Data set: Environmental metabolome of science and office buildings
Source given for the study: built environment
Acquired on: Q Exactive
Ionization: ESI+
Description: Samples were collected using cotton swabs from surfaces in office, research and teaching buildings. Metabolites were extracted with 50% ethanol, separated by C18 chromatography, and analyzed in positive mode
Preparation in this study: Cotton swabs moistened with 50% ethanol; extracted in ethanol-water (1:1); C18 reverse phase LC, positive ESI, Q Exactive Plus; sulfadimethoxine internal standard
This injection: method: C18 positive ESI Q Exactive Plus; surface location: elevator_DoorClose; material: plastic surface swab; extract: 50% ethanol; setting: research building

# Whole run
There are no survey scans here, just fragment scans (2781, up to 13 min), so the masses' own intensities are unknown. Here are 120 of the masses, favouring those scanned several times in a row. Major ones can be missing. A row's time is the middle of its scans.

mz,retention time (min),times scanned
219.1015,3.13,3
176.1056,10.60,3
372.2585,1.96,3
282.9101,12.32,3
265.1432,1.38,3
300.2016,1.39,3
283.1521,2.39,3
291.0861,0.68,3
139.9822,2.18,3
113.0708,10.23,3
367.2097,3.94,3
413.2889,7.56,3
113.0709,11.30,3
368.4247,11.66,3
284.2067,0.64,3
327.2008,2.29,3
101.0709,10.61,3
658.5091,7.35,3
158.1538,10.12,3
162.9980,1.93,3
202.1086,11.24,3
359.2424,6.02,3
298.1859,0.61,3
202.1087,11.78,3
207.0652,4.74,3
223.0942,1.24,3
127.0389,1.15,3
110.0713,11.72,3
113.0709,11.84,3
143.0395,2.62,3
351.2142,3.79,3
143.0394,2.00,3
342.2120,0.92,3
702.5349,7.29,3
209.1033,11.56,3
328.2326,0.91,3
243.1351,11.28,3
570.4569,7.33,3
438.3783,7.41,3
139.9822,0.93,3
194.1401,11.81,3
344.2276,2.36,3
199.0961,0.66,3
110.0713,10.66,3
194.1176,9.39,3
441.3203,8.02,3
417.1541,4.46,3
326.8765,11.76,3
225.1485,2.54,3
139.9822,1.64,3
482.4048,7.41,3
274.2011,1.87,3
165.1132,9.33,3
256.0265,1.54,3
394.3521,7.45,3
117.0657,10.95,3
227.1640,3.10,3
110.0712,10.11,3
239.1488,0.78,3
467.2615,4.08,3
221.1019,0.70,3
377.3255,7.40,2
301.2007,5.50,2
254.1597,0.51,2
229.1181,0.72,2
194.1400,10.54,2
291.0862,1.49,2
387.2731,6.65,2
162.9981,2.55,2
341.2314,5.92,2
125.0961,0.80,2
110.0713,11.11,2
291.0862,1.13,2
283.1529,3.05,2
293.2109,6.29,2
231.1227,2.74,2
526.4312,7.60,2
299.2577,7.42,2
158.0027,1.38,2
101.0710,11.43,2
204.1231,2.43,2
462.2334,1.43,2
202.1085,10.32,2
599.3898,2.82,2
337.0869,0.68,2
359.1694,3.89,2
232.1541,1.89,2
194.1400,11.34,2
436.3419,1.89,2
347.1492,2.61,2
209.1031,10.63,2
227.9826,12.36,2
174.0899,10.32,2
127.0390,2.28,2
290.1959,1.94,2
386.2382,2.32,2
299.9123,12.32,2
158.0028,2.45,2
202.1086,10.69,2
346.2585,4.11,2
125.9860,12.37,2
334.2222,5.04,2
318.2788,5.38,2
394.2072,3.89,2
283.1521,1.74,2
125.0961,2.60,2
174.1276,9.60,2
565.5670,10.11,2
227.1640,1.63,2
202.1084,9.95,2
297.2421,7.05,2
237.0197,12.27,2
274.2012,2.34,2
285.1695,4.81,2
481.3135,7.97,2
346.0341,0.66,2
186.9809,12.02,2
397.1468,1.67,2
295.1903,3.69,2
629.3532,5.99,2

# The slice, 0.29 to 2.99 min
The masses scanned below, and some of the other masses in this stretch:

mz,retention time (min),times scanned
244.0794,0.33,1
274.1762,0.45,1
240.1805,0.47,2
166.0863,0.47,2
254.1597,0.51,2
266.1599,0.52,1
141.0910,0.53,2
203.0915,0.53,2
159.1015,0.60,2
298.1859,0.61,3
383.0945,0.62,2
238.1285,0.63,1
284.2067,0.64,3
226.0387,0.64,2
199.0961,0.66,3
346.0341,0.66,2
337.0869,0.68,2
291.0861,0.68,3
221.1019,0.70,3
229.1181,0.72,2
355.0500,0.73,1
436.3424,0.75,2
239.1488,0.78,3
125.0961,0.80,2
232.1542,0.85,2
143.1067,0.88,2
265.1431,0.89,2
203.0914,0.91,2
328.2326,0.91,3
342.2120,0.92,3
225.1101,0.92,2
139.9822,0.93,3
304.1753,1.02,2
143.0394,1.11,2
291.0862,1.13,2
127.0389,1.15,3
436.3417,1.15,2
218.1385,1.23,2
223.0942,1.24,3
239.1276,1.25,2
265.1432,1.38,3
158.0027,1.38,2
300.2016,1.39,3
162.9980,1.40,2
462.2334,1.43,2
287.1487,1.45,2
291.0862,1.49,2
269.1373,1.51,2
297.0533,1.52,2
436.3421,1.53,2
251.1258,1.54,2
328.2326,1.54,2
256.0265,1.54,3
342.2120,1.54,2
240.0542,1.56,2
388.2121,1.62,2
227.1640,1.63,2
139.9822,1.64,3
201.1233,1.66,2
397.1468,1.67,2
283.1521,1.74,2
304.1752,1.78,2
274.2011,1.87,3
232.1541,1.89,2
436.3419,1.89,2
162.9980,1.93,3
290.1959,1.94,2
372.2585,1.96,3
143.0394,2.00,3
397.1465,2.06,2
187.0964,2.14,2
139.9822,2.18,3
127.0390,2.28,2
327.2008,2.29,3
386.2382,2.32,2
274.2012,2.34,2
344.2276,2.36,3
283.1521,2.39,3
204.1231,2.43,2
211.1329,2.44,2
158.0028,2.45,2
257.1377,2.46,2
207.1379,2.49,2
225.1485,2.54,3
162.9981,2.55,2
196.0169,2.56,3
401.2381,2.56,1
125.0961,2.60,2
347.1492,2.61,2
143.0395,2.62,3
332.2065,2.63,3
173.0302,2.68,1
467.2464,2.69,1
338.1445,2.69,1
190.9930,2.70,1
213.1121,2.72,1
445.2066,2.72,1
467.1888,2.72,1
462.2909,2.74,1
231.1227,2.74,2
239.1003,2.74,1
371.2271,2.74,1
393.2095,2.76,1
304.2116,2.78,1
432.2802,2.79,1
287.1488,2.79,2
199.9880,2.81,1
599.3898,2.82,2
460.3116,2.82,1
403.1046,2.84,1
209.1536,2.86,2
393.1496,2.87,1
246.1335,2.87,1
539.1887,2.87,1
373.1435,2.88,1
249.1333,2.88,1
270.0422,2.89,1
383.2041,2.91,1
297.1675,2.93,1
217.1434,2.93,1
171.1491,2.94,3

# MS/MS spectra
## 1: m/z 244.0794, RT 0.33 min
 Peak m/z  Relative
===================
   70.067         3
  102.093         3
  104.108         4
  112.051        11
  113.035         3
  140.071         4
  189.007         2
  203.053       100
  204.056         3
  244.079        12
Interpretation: Fragments with one fitting formula: 112.051 C4H6N3O+. Ranked ion formulas (unconfirmed): C8H15NNaO6+ 0.12; C14H14NOS+ 0.10. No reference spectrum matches.

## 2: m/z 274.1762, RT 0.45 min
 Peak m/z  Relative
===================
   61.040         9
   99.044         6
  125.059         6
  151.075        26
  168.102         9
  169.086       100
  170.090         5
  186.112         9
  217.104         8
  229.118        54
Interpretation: Level 4: C12H23N3O4 | [M+H]+.
Assigned peaks:
99.044 C5H7O2+
125.059 C7H9O2+
151.075 C9H11O2+
168.102 C9H14NO2+
169.086 C9H13O3+
186.112 C9H16NO3+
229.118 C10H17N2O4+

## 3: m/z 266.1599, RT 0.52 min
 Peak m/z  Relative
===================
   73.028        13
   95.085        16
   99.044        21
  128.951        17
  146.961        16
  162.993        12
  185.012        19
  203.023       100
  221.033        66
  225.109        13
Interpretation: Fragments with one fitting formula: 73.028 C3H5O2+. Formula: undetermined. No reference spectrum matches.

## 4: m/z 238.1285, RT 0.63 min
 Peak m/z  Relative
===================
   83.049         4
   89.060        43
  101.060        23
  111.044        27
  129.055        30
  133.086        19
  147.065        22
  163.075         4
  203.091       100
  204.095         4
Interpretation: Likely formula C9H16O6 ([M+NH4]+, ion C9H20NO6+). Estimated probability 0.99.
Assigned peaks:
89.060 C4H9O2+
101.060 C5H9O2+
111.044 C6H7O2+
129.055 C6H9O3+
133.086 C6H13O3+
147.065 C6H11O4+
203.091 C9H15O5+

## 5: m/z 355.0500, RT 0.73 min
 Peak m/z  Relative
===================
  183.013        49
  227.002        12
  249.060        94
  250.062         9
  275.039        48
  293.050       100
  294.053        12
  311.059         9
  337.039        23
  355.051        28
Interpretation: Mass differences fit H2O to 337.039. Formula: undetermined. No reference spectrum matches.

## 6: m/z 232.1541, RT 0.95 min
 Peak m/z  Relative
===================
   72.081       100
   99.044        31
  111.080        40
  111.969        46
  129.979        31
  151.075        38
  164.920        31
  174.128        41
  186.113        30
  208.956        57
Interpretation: Composition C11H22NO4+; not identified further. A better scan would help confirm this. Estimated probability 0.97.
Assigned peaks:
99.044 C5H7O2+
111.080 C7H11O+
151.075 C9H11O2+
186.113 C9H16NO3+

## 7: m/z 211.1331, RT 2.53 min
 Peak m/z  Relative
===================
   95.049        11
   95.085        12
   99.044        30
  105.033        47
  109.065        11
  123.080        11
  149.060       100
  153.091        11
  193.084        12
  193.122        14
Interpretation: Composition C12H19O3+; not identified further. Estimated probability 1.00.
Assigned peaks:
95.049 C6H7O+
95.085 C7H11+
99.044 C5H7O2+
105.033 C7H5O+
109.065 C7H9O+
123.080 C8H11O+
149.060 C9H9O2+
153.091 C9H13O2+
193.122 C12H17O2+

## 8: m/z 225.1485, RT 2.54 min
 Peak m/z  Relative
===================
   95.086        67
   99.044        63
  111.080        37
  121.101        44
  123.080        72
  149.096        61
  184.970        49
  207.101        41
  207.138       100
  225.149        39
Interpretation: Composition C13H21O3+; not identified further. Estimated probability 1.00.
Assigned peaks:
95.086 C7H11+
99.044 C5H7O2+
111.080 C7H11O+
121.101 C9H13+
123.080 C8H11O+
149.096 C10H13O+
207.138 C13H19O2+
225.149 C13H21O3+ precursor

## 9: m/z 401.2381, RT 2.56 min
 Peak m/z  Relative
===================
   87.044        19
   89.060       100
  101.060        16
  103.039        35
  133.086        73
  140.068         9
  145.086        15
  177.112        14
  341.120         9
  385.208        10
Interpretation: Likely formula C17H36O10 ([M+H]+, ion C17H37O10+). Estimated probability 0.96.
Assigned peaks:
87.044 C4H7O2+
89.060 C4H9O2+
101.060 C5H9O2+
103.039 C4H7O3+
133.086 C6H13O3+
145.086 C7H13O3+
177.112 C8H17O4+
385.208 C16H33O10+

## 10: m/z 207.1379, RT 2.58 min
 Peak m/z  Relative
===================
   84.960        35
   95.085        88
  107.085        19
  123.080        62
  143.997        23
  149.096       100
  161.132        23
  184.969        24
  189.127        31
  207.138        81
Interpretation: Composition C13H19O2+; not identified further. Estimated probability 1.00.
Assigned peaks:
95.085 C7H11+
107.085 C8H11+
123.080 C8H11O+
149.096 C10H13O+
161.132 C12H17+
189.127 C13H17O+
207.138 C13H19O2+ precursor

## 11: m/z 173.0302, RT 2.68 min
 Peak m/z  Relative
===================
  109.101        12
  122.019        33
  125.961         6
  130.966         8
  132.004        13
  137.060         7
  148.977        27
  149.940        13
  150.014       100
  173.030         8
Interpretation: Formula: undetermined. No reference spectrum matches.

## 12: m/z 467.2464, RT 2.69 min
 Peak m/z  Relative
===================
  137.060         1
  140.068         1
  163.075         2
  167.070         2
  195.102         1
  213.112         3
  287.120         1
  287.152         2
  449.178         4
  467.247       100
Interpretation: Composition C19H40NaO11+; not identified further. Another ion of the same compound would help confirm this.

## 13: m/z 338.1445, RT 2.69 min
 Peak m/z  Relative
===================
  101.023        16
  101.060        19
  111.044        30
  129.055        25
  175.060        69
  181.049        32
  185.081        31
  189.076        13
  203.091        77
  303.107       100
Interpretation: Likely formula C13H20O9 ([M+NH4]+, ion C13H24NO9+). Estimated probability 0.98.
Assigned peaks:
101.023 C4H5O3+
101.060 C5H9O2+
111.044 C6H7O2+
129.055 C6H9O3+
175.060 C7H11O5+
181.049 C9H9O4+
185.081 C9H13O4+
189.076 C8H13O5+
203.091 C9H15O5+
303.107 C13H19O8+

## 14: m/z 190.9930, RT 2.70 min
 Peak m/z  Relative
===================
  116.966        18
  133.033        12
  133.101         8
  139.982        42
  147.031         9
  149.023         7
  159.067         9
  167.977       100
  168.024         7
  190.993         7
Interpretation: Likely inorganic or metal-containing ion. Estimated probability 0.80.

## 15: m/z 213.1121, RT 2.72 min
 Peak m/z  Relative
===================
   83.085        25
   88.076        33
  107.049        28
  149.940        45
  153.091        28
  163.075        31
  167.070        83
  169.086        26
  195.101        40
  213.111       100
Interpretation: Likely formula C11H16O4 ([M+H]+, ion C11H17O4+). Estimated probability 0.93.
Assigned peaks:
83.085 C6H11+
107.049 C7H7O+
153.091 C9H13O2+
163.075 C10H11O2+
167.070 C9H11O3+
169.086 C9H13O3+
195.101 C11H15O3+
213.111 C11H17O4+ precursor

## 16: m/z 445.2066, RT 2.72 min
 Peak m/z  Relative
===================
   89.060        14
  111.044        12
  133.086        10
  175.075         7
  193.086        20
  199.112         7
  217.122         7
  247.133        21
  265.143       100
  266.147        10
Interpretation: C21H32O10, [M+H]+: OC1C(OC2CC3(C)COC(C)(C2)C3(O)C=CC(C)=CC(=O)O)OC(CO)C(O)C1O or an isomer (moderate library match).
Assigned peaks:
111.044 C6H7O2+
175.075 C11H11O2+
193.086 C11H13O3+
199.112 C14H15O+
217.122 C14H17O2+
247.133 C15H19O3+
265.143 C15H21O4+

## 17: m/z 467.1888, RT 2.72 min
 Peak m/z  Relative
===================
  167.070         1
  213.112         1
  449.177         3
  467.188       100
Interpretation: Elutes with scan 16, and the two masses fit one molecule, C21H32O10, as [M+H]+ there and [M+Na]+ here. The ion is then C21H32NaO10+.
Assigned peaks:
167.070 C9H11O3+
213.112 C11H17O4+
449.177 C21H30NaO9+
467.188 C21H32NaO10+ precursor

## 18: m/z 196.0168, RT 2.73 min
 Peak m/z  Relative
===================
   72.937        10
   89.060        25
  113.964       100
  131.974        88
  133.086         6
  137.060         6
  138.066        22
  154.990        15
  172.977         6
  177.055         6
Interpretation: Probably not a sample metabolite as such: iron adduct ion, FeC6H10N3O+. Estimated probability 0.52.

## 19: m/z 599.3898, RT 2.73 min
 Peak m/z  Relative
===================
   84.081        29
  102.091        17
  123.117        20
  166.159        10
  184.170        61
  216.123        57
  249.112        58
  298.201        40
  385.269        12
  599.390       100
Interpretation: Ion formula probably C31H55N2O9+. Estimated probability 0.59.
Assigned peaks:
84.081 C5H10N+
102.091 C5H12NO+
123.117 C9H15+
166.159 C11H20N+
184.170 C11H22NO+
216.123 C10H18NO4+
249.112 C14H17O4+
298.201 C16H28NO4+
385.269 C20H37N2O5+
599.390 C31H55N2O9+ precursor

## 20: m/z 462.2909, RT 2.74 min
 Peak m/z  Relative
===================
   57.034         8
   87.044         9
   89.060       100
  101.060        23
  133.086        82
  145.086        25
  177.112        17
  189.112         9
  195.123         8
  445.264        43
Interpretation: Likely formula C19H40O11 ([M+NH4]+, ion C19H44NO11+). Estimated probability 0.95.
Assigned peaks:
57.034 C3H5O+
87.044 C4H7O2+
89.060 C4H9O2+
101.060 C5H9O2+
133.086 C6H13O3+
145.086 C7H13O3+
177.112 C8H17O4+
189.112 C9H17O4+
195.123 C8H19O5+
445.264 C19H41O11+
Possible structures for C19H40O11 [M+NH4]+ (probability):
8% OCCOCCOCCOCCOCCOCCOCCOCCOCC(O)CO (in silico)
3% OCCOCCOCCOCCOCCOCCOCCOCCOCCOCO
89% other

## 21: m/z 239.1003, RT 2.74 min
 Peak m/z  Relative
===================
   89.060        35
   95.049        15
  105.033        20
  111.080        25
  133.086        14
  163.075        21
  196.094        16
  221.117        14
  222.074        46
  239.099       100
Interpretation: Likely formula C9H16N2O4 ([M+Na]+, ion C9H16N2NaO4+). Another ion of the same compound would help confirm this. Estimated probability 0.90.
Assigned peaks:
89.060 C4H9O2+
95.049 C6H7O+
105.033 C7H5O+
111.080 C7H11O+
133.086 C6H13O3+
196.094 C8H15NNaO3+
222.074 C9H13NNaO4+
239.099 C9H16N2NaO4+ precursor

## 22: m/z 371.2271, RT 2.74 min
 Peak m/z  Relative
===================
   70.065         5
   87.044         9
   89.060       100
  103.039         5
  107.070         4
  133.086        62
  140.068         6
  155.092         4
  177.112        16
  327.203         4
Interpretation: [M+H]+ of C16H34O9, probably Octaethylene glycol, OCCOCCOCCOCCOCCOCCOCCOCCO. Estimated probability 0.89.
Assigned peaks:
87.044 C4H7O2+
89.060 C4H9O2+ (*CCOCCO)
103.039 C4H7O3+
133.086 C6H13O3+ (*CCOCCOCCO)
177.112 C8H17O4+ (*CCOCCOCCOCCO)
Possible structures for C16H34O9 [M+H]+ (probability):
89% Octaethylene glycol, OCCOCCOCCOCCOCCOCCOCCOCCO
11% other

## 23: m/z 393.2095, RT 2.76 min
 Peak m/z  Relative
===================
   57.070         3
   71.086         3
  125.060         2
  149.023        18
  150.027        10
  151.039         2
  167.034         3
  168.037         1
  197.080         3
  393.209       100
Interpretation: Appears at about the same time as scan 22, and together they fit one molecule, C16H34O9, as [M+H]+ there and [M+Na]+ here. [M+Na]+ of C16H34O9, probably Octaethylene glycol, OCCOCCOCCOCCOCCOCCOCCOCCO. Another ion of the same compound would help confirm this. Estimated probability 0.74.
Assigned peaks:
57.070 C4H9+
71.086 C5H11+
125.060 C7H9O2+
149.023 C8H5O3+
151.039 C8H7O3+
167.034 C8H7O4+
197.080 C10H13O4+
393.209 C16H34NaO9+ precursor

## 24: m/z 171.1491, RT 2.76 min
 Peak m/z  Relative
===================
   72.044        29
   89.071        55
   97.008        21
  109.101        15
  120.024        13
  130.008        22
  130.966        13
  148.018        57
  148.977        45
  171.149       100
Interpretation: Composition C9H19N2O+; not identified further. A better scan would help confirm this.

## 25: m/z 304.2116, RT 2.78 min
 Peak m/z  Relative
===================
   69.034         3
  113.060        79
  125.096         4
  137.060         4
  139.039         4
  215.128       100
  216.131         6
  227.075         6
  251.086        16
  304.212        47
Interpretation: Likely formula C15H30NO5 ([M]+, ion C15H30NO5+). A better scan would help confirm this. Estimated probability 0.73.
Assigned peaks:
113.060 C6H9O2+
125.096 C8H13O+
215.128 C11H19O4+
304.212 C15H30NO5+ precursor
Possible structures for C15H30NO5 [M]+ (probability):
13% C[N+](C)(CCO)CCOC(=O)CCCCCCCC(=O)O (in silico)
87% other

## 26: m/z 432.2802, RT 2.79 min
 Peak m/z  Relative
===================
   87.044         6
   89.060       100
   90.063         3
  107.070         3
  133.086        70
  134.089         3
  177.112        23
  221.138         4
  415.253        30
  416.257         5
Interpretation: [M+NH4]+ of C18H38O10, probably Nonaethylene glycol, OCCOCCOCCOCCOCCOCCOCCOCCOCCO. Estimated probability 0.88.
Assigned peaks:
87.044 C4H7O2+
89.060 C4H9O2+ (*CCOCCO)
133.086 C6H13O3+ (*CCOCCOCCO)
177.112 C8H17O4+ (*CCOCCOCCOCCO)
415.253 C18H39O10+
Possible structures for C18H38O10 [M+NH4]+ (probability):
88% Nonaethylene glycol, OCCOCCOCCOCCOCCOCCOCCOCCOCCO
12% other

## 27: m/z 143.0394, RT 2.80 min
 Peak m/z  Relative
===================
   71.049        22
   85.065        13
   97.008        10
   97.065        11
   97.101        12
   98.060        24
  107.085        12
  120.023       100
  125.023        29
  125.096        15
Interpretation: Fragments with one fitting formula: 98.060 C5H8NO+, 97.065 C6H9O+, 71.049 C4H7O+. Formula: undetermined. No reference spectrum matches.

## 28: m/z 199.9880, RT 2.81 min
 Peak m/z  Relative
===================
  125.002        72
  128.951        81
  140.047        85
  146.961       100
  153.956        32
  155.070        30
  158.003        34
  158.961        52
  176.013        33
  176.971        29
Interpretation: Probably not a sample metabolite as such: iron adduct ion, FeC5H8N2O3+. Estimated probability 0.95.

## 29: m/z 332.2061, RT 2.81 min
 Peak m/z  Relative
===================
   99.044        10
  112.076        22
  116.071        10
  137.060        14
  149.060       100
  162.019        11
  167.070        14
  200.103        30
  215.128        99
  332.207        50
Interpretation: Ion formula probably C16H30NO6+. A better scan would help confirm this. Estimated probability 0.80.
Assigned peaks:
99.044 C5H7O2+
137.060 C8H9O2+
149.060 C9H9O2+
167.070 C9H11O3+
215.128 C11H19O4+
332.207 C16H30NO6+ precursor

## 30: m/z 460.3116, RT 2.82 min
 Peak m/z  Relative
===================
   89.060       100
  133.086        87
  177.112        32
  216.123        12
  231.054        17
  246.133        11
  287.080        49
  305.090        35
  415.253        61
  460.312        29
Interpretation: [M+NH4]+ of C20H42O10; best candidate, uncertain: PEG-10EO, CCOCCOCCOCCOCCOCCOCCOCCOCCOCCO. Estimated probability 0.51.
Assigned peaks:
89.060 C4H9O2+
133.086 C6H13O3+
177.112 C8H17O4+
216.123 C10H18NO4+
246.133 C11H20NO5+
415.253 C18H39O10+
460.312 C20H46NO10+ precursor
Possible structures for C20H42O10 [M+NH4]+ (probability):
51% PEG-10EO, CCOCCOCCOCCOCCOCCOCCOCCOCCOCCO
49% other

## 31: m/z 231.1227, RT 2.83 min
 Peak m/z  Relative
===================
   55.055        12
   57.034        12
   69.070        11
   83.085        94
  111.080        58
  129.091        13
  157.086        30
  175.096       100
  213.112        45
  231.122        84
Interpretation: Composition C11H19O5+; not identified further. Estimated probability 0.99.
Assigned peaks:
55.055 C4H7+
57.034 C3H5O+
69.070 C5H9+
83.085 C6H11+
111.080 C7H11O+
129.091 C7H13O2+
157.086 C8H13O3+
175.096 C8H15O4+
213.112 C11H17O4+
231.122 C11H19O5+ precursor

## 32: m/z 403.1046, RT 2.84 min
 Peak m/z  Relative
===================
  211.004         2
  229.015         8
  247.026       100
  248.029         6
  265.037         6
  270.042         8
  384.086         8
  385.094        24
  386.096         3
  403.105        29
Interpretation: Probably not a sample metabolite as such: iron adduct ion, FeC16H27O8+. Estimated probability 0.64.

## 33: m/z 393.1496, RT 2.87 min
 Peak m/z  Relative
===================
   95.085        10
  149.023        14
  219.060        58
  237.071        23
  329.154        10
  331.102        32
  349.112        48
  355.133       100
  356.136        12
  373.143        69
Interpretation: Mass differences fit HF to 373.143. Fragments with one fitting formula: 95.085 C7H11+. Formula: undetermined. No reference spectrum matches.

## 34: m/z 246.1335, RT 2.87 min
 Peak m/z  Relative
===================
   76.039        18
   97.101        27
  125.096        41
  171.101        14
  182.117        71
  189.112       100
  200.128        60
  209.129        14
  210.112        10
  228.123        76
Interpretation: Level 3: related to the [M+H]+ ion of Suberyl glycine, O=C(O)CCCCCCC(O)=NCC(=O)O, with +CH2 (+14.0157 Da). Ion C11H20NO5+, neutral C11H19NO5. Reads as one more CH2 (methylated form or homolog). The link is tentative.
Assigned peaks:
76.039 C2H6NO2+
97.101 C7H13+
125.096 C8H13O+
171.101 C9H15O3+
182.117 C10H16NO2+
189.112 C9H17O4+
200.128 C10H18NO3+
210.112 C11H16NO3+
228.123 C11H18NO4+

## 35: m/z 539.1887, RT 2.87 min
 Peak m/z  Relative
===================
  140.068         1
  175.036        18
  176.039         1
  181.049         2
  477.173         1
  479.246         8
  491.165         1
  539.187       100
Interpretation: Likely formula C27H32O10 ([M+Na]+, ion C27H32NaO10+). Estimated probability 0.73.
Assigned peaks:
175.036 C8H8NaO3+
181.049 C9H9O4+
491.165 C26H28NaO8+
539.187 C27H32NaO10+ precursor
Possible structures for C27H32O10 [M+Na]+ (probability):
24% COc1cc(C(O)C(CO)Oc2ccc(C(O)C(CO)c3ccc(O)c(OC)c3)cc2OC)ccc1O
76% other

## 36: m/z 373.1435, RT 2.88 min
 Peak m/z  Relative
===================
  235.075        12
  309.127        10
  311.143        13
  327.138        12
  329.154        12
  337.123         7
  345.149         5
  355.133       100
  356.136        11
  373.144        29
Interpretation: Level 4: C24H21O4+.
Assigned peaks:
235.075 C16H11O2+
309.127 C23H17O+
311.143 C23H19O+
327.138 C23H19O2+
329.154 C23H21O2+
337.123 C24H17O2+
345.149 C23H21O3+
355.133 C24H19O3+
373.144 C24H21O4+ precursor

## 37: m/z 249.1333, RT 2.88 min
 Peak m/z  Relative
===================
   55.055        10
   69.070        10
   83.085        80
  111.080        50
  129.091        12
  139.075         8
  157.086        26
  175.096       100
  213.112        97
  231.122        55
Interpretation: Tentatively the lipid MG 8:1;O2 (C11H20O6, [M+H]+). Estimated probability 0.56.
Assigned peaks:
55.055 C4H7+
69.070 C5H9+
83.085 C6H11+
111.080 C7H11O+
129.091 C7H13O2+
139.075 C8H11O2+
157.086 C8H13O3+
175.096 C8H15O4+
213.112 C11H17O4+
231.122 C11H19O5+

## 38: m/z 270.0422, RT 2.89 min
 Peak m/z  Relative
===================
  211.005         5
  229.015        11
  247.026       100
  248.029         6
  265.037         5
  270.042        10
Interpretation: Likely metal adduct ion. Estimated probability 0.51.

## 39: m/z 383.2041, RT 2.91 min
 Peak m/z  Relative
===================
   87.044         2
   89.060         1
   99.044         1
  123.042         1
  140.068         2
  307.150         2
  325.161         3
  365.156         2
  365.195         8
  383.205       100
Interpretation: Likely formula C18H32O7 ([M+Na]+, ion C18H32NaO7+).

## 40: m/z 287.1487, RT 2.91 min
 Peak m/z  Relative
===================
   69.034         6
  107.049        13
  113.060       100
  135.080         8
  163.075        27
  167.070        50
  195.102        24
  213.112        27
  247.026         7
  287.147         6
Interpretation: Ion formula probably C14H23O6+. Estimated probability 0.64.
Assigned peaks:
69.034 C4H5O+
107.049 C7H7O+
113.060 C6H9O2+
135.080 C9H11O+
167.070 C9H11O3+
195.102 C11H15O3+
213.112 C11H17O4+
287.147 C14H23O6+ precursor
Possible structures for C14H22O6 [M+H]+ (probability):
11% C=C(C)C(=O)OCCOCCOCCOC(=O)C(=C)C
89% other

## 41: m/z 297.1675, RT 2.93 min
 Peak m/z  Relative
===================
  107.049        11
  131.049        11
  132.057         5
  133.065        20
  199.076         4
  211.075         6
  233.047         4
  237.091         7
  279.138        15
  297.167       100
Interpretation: Likely formula C14H26O5 ([M+Na]+, ion C14H26NaO5+). A better scan would help confirm this. Estimated probability 0.71.
Assigned peaks:
107.049 C7H7O+
131.049 C9H7O+
132.057 C9H8O+•
133.065 C9H9O+
297.167 C14H26NaO5+ precursor

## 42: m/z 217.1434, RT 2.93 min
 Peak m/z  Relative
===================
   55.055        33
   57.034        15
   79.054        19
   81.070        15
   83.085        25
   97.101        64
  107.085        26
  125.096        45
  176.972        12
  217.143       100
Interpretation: Tentatively the lipid MG 8:0;O (C11H22O5, [M+H-H2O]+). Estimated probability 0.77.
Assigned peaks:
55.055 C4H7+
57.034 C3H5O+
79.054 C6H7+
81.070 C6H9+
83.085 C6H11+
97.101 C7H13+
107.085 C8H11+
125.096 C8H13O+
217.143 C11H21O4+ precursor

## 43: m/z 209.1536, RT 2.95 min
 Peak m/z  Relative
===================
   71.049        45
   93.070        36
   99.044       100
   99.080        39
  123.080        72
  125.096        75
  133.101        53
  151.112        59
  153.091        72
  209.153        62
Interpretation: Composition C13H21O2+; not identified further. Estimated probability 1.00.
Assigned peaks:
71.049 C4H7O+
93.070 C7H9+
99.044 C5H7O2+
99.080 C6H11O+
123.080 C8H11O+
125.096 C8H13O+
133.101 C10H13+
151.112 C10H15O+
153.091 C9H13O2+
209.153 C13H21O2+ precursor

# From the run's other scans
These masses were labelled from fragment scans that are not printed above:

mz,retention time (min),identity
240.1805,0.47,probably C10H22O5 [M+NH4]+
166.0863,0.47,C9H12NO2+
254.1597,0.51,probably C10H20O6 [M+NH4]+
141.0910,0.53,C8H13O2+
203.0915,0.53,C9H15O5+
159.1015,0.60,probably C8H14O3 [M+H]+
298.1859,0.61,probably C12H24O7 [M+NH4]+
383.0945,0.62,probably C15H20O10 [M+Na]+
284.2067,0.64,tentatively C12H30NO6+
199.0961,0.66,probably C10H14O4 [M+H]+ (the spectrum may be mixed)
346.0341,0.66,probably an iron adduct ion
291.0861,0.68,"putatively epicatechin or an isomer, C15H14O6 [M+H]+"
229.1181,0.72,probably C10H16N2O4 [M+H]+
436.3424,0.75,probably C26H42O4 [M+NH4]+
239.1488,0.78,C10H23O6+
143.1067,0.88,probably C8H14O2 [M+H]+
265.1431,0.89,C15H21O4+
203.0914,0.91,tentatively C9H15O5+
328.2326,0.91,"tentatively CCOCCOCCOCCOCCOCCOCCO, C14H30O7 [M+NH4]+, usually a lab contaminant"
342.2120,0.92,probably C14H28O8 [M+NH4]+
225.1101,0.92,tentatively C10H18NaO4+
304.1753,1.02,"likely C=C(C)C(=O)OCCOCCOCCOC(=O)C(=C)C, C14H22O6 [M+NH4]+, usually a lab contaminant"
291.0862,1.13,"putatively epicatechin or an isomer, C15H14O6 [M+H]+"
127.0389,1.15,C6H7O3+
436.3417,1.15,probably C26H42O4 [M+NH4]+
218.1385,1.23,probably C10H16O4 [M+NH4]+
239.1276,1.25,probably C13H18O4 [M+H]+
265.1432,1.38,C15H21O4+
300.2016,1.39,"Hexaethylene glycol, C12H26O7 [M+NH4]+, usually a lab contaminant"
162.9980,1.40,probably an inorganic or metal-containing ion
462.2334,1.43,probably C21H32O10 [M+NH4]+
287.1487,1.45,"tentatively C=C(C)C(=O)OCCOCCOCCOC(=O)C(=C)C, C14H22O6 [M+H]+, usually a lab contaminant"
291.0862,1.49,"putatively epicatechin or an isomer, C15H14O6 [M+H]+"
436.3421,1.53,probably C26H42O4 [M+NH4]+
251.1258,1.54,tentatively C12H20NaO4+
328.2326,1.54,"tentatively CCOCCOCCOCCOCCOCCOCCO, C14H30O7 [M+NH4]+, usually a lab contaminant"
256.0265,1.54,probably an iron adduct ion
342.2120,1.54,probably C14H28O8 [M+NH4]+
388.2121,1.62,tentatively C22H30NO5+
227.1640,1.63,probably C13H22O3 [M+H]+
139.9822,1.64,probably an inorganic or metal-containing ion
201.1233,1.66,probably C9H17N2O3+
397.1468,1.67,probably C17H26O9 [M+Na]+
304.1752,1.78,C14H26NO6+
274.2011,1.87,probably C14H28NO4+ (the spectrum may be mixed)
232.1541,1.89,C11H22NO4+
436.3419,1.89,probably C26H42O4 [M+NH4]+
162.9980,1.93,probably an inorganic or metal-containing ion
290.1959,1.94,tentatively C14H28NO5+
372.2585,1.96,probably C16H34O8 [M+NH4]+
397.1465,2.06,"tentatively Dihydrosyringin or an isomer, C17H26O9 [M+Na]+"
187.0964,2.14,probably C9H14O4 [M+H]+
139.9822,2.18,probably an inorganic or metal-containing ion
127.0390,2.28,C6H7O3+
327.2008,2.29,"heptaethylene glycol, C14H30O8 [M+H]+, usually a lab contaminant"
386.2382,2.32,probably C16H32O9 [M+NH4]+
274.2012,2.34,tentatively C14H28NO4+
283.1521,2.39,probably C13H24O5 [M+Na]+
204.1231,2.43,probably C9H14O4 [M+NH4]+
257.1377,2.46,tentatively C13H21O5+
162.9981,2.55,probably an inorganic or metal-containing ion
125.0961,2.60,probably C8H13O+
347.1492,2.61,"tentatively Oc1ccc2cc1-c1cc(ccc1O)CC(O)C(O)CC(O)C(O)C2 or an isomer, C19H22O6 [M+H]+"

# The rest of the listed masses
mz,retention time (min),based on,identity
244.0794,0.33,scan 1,unknown
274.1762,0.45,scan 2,probably C12H23N3O4 [M+H]+
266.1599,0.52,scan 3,unknown
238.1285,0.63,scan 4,probably C9H16O6 [M+NH4]+
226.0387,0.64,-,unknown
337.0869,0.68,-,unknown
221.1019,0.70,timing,probably [M+H]+ of the molecule that gives 238.1285 (C9H16O6)
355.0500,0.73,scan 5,unknown
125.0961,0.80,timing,probably [M+H-H2O]+ of the molecule that gives 143.1067 (C8H14O2)
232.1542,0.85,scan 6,probably C11H22NO4+
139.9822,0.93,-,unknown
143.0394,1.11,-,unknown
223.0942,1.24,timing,probably [M+Na]+ of the molecule that gives 218.1385 (C10H16O4)
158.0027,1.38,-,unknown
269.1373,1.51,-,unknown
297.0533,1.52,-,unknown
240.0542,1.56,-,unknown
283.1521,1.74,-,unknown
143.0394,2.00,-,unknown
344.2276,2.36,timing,"probably [M+NH4]+ of the molecule that gives 327.2008 (heptaethylene glycol), usually a lab contaminant"
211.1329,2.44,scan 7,C12H19O3+
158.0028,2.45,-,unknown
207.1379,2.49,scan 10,C13H19O2+
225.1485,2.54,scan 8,C13H21O3+
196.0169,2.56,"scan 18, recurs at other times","probably an iron adduct ion (perhaps background, or a peak's tail)"
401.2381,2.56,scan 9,probably C17H36O10 [M+H]+
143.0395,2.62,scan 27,unknown
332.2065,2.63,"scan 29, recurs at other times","tentatively C16H30NO6+ (perhaps background, or a peak's tail)"
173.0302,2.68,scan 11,unknown
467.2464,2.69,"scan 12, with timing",probably [M+Na]+ of the molecule that gives 462.2909 (C19H40O11)
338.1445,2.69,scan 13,probably C13H20O9 [M+NH4]+
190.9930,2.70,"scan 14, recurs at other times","probably an inorganic or metal-containing ion (perhaps background, or a peak's tail)"
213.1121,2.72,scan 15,probably C11H16O4 [M+H]+
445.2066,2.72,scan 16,"tentatively CC(C=CC1(O)C2(C)COC1(C)CC(OC1OC(CO)C(O)C(O)C1O)C2)=CC(=O)O or an isomer, C21H32O10 [M+H]+"
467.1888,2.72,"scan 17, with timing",probably [M+Na]+ of the molecule that gives 445.2066 (C21H32O10)
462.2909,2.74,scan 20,probably C19H40O11 [M+NH4]+
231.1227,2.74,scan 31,C11H19O5+
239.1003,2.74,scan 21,probably C9H16N2O4 [M+Na]+
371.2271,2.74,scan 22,"likely Octaethylene glycol, C16H34O9 [M+H]+, usually a lab contaminant"
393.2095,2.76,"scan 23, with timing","probably [M+Na]+ of the molecule that gives 371.2271 (likely Octaethylene glycol), usually a lab contaminant"
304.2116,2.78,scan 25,probably C15H30NO5 [M]+
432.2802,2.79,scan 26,"likely Nonaethylene glycol, C18H38O10 [M+NH4]+, usually a lab contaminant"
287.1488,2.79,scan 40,tentatively C14H23O6+
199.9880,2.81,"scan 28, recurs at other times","probably an iron adduct ion (perhaps background, or a peak's tail)"
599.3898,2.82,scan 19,tentatively C31H55N2O9+
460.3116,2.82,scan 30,"tentatively PEG-10EO, C20H42O10 [M+NH4]+, usually a lab contaminant"
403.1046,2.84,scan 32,probably an iron adduct ion
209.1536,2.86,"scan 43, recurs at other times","C13H21O2+ (perhaps background, or a peak's tail)"
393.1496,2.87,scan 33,unknown
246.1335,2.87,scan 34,probably C11H19NO5 [M+H]+
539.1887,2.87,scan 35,probably C27H32O10 [M+Na]+
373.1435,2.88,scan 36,C24H21O4+
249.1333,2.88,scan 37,"tentatively MG 8:1;O2, C11H20O6 [M+H]+"
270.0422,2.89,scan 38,probably a metal adduct ion
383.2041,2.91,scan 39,probably C18H32O7 [M+Na]+
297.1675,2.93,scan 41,probably C14H26O5 [M+Na]+
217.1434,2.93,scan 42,"tentatively MG 8:0;O, C11H22O5 [M+H-H2O]+"
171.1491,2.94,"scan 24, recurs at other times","probably C9H19N2O+ (perhaps background, or a peak's tail)"

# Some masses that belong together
- At 0.63 min, 2 masses probably come from one molecule, C9H16O6: 238.1285 [M+NH4]+ and 221.1019 [M+H]+.
- At 0.88 min, 2 masses probably come from one molecule, C8H14O2: 143.1067 [M+H]+ and 125.0961 [M+H-H2O]+.
- At 1.23 min, 2 masses probably come from one molecule, C10H16O4: 218.1385 [M+NH4]+ and 223.0942 [M+Na]+.
- At 2.29 min, 2 masses probably come from one molecule, heptaethylene glycol (C14H30O8), usually a lab contaminant: 327.2008 [M+H]+ and 344.2276 [M+NH4]+.
- At 2.72 min, 2 masses probably come from one molecule, tentatively CC(C=CC1(O)C2(C)COC1(C)CC(OC1OC(CO)C(O)C(O)C1O)C2)=CC(=O)O or an isomer (C21H32O10): 445.2066 [M+H]+ and 467.1888 [M+Na]+.
- At 2.74 min, 2 masses probably come from one molecule, C19H40O11: 462.2909 [M+NH4]+ and 467.2464 [M+Na]+.
- At 2.74 min, 2 masses probably come from one molecule, likely Octaethylene glycol (C16H34O9), usually a lab contaminant: 371.2271 [M+H]+ and 393.2095 [M+Na]+.